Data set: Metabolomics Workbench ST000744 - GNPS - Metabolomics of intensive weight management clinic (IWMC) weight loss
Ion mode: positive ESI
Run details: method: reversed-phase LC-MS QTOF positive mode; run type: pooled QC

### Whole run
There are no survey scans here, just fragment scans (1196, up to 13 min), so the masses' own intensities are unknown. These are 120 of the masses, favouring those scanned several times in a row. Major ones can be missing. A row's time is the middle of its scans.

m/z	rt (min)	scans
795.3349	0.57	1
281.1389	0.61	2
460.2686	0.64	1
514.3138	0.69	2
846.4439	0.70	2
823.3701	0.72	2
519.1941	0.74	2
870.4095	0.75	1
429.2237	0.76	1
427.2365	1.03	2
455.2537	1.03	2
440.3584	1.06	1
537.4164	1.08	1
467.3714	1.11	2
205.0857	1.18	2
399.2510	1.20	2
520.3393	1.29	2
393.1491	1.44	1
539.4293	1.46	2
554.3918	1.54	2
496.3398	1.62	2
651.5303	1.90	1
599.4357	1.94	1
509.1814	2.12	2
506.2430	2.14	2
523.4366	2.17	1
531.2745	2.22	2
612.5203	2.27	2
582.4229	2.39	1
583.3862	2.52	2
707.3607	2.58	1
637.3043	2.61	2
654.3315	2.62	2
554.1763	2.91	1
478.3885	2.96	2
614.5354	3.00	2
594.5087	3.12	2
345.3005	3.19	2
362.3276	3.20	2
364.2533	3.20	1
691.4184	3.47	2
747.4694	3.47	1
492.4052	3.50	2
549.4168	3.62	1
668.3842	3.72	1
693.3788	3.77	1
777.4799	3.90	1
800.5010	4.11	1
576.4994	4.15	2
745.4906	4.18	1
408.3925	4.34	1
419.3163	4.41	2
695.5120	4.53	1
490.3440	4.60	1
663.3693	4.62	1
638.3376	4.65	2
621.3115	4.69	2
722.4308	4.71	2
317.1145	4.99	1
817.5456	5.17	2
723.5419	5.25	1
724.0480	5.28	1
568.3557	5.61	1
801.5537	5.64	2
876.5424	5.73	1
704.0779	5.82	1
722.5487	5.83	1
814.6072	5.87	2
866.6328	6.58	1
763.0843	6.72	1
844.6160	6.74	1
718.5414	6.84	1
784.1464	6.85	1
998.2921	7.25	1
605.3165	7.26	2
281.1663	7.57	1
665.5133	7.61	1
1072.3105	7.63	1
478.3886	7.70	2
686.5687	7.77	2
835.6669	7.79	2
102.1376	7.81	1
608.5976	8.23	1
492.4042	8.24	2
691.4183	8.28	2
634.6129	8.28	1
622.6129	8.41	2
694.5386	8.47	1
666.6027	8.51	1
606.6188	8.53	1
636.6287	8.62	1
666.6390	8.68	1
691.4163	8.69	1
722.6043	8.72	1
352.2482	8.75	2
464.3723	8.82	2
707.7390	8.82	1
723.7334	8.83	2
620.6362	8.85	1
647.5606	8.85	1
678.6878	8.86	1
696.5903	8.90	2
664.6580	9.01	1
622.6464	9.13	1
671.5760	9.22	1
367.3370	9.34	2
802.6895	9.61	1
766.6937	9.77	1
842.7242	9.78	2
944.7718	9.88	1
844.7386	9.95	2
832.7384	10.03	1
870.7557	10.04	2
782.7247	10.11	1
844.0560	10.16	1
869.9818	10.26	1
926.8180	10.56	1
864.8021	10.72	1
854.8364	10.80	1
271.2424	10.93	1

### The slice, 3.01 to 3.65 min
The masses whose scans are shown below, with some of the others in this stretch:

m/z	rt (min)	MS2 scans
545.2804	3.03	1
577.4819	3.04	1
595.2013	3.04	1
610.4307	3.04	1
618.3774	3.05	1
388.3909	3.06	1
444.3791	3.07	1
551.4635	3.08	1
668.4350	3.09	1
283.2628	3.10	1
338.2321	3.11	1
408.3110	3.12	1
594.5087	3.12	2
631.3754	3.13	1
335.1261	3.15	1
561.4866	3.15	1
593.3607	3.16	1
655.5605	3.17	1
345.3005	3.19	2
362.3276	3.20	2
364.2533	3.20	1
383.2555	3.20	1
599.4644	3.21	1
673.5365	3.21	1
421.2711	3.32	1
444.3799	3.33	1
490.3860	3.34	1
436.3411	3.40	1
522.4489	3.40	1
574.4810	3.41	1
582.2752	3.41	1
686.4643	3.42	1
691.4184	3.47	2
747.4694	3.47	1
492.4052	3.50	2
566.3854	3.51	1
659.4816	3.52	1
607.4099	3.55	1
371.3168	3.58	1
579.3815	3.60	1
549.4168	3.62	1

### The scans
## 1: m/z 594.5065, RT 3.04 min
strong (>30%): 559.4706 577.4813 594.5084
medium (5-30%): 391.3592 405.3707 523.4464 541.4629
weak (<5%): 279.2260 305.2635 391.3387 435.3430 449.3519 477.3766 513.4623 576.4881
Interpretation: Ion C36H68NO5+, likely [M+NH4]+ of C36H64O5; structure open.

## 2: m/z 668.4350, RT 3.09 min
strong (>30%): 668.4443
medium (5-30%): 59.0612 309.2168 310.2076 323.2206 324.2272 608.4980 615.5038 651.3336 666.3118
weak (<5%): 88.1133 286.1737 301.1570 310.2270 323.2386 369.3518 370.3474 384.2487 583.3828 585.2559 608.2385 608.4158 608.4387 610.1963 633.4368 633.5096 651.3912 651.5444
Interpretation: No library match. Formula: undetermined. Neutral losses: C2H4O2 to 608.4158. Small ions: 59.0612 C2H7N2+.

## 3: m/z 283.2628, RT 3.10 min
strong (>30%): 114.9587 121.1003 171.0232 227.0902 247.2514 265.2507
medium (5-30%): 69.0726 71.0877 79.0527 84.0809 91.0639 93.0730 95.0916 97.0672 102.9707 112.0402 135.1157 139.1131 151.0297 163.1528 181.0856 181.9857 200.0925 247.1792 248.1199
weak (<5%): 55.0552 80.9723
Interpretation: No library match. Formula: undetermined. Neutral losses: H2O to 265.2507.

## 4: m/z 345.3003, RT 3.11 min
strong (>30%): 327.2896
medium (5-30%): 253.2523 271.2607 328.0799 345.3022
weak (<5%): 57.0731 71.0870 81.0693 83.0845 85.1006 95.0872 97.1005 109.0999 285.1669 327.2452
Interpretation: Tentatively the lipid MG 17:0 (C20H40O4, [M+H]+). A better scan would help confirm this.

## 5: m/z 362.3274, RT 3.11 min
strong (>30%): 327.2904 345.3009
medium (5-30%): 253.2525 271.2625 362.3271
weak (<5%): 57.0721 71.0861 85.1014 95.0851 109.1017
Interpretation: Elutes with scan 4, and together they fit one molecule, C20H40O4, as [M+H]+ there and [M+NH4]+ here. Probably MG 17:0, C20H40O4, as [M+NH4]+.

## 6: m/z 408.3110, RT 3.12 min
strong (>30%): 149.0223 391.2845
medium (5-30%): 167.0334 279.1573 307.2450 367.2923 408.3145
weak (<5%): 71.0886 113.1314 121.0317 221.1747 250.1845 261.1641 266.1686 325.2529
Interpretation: Ion C24H42NO4+, likely [M+NH4]+ of C24H38O4; structure open.

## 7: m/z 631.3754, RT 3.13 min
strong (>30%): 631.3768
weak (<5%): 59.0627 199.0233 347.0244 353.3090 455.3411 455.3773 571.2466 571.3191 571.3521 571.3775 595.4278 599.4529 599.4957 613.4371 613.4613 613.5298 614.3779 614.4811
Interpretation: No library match. Formula: undetermined. Neutral losses: C2H4O2 to 571.3521, C6H8O6 to 455.3411.

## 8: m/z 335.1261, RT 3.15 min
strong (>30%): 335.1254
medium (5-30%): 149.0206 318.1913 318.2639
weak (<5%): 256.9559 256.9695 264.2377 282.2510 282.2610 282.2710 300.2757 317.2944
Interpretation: Composition C19H20NaO4+; not identified further. This ion alone may not settle the call.

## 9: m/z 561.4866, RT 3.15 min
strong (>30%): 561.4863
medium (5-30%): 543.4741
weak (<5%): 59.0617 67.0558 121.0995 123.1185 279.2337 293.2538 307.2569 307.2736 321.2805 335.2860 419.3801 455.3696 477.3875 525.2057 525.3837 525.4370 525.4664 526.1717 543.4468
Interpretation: Best ion formula, uncertain: C36H65O4+. A better scan would help confirm this.

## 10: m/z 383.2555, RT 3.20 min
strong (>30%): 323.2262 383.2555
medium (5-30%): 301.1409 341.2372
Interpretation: Comes out with scan 5, and together they fit one molecule, C20H40O4, as [M+NH4]+ there and [M+K]+ here. That would make the ion C20H40KO4+.

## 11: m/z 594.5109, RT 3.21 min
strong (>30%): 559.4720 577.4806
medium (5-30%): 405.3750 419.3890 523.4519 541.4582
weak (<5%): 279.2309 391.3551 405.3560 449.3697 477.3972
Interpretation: Ion C36H68NO5+, likely [M+NH4]+ of C36H64O5; structure open.

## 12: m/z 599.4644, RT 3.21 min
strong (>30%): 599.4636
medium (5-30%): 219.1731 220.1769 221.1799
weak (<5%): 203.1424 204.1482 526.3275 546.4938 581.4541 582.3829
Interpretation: Best ion formula, uncertain: C36H64NaO5+. This ion alone may not settle the call.

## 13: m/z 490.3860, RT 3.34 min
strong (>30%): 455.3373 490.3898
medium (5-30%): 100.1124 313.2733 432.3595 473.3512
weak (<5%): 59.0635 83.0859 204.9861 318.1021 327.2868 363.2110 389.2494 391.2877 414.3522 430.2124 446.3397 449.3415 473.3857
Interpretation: Best ion formula, uncertain: C30H52NO4+. A better scan would help confirm this.

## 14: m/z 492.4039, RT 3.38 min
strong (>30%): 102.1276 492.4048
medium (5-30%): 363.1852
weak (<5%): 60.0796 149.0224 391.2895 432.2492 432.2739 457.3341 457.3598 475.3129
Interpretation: Best ion formula, uncertain: C30H54NO4+. A better scan would help confirm this.

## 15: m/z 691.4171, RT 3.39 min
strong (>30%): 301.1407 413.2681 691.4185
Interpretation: Best ion formula, uncertain: C40H60NaO8+. A better scan would help confirm this.

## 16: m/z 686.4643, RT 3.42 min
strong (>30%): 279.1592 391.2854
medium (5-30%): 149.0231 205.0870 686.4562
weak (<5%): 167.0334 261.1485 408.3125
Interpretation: Best ion formula, uncertain: C40H64NO8+. This ion alone may not settle the call.

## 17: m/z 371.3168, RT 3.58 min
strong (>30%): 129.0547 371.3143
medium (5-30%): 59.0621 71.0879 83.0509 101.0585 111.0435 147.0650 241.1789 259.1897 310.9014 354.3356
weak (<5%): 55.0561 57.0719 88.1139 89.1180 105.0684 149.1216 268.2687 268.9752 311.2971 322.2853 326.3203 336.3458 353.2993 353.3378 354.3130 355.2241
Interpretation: [M+H]+ of C22H42O4; best candidate, uncertain: Di(2-ethylhexyl) adipate, CCCCC(CC)COC(=O)CCCCC(=O)OCC(CC)CCCC. A better scan would help confirm this.
Ranked candidates for C22H42O4 [M+H]+:
  Di(2-ethylhexyl) adipate, CCCCC(CC)COC(=O)CCCCC(=O)OCC(CC)CCCC 0.50
  Dioctyl adipate, CCCCCCCCOC(=O)CCCCC(=O)OCCCCCCCC 0.11
  none of these 0.39

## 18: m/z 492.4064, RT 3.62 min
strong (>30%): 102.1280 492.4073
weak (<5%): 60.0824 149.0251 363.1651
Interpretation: Best ion formula, uncertain: C30H54NO4+.

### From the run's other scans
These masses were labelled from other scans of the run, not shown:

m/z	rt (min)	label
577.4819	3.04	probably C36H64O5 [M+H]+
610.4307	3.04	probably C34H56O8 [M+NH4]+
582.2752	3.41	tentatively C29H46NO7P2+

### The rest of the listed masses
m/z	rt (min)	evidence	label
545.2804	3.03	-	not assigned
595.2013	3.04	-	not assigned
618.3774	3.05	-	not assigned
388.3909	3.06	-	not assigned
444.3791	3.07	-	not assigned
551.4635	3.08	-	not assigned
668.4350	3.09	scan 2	not assigned
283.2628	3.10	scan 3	not assigned
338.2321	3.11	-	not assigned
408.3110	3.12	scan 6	probably C24H38O4 [M+NH4]+
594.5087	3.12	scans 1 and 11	probably C36H64O5 [M+NH4]+
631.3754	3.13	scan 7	not assigned
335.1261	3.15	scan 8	probably C19H20NaO4+
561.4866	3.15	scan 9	tentatively C36H65O4+
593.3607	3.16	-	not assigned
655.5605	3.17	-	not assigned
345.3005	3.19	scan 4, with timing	probably [M+H]+ of the molecule that gives 362.3276 (likely MG 17:0)
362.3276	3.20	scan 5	likely MG 17:0, C20H40O4 [M+NH4]+
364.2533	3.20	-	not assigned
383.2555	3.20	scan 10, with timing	probably [M+K]+ of the molecule that gives 362.3276 (likely MG 17:0)
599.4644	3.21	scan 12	tentatively C36H64NaO5+
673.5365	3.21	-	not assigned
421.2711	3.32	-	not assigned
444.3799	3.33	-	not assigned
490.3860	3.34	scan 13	tentatively C30H52NO4+
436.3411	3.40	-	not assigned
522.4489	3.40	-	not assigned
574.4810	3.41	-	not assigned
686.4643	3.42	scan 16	tentatively C40H64NO8+
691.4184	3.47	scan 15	tentatively C40H60NaO8+
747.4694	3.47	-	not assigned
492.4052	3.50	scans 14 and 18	tentatively C30H54NO4+
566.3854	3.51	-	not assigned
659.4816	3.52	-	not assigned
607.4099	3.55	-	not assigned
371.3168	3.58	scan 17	tentatively Di(2-ethylhexyl) adipate, C22H42O4 [M+H]+, usually a lab contaminant
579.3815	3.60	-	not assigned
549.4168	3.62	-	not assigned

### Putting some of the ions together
- At 3.20 min, 3 masses probably come from one molecule, likely MG 17:0 (C20H40O4): 362.3276 [M+NH4]+, 345.3005 [M+H]+ and 383.2555 [M+K]+.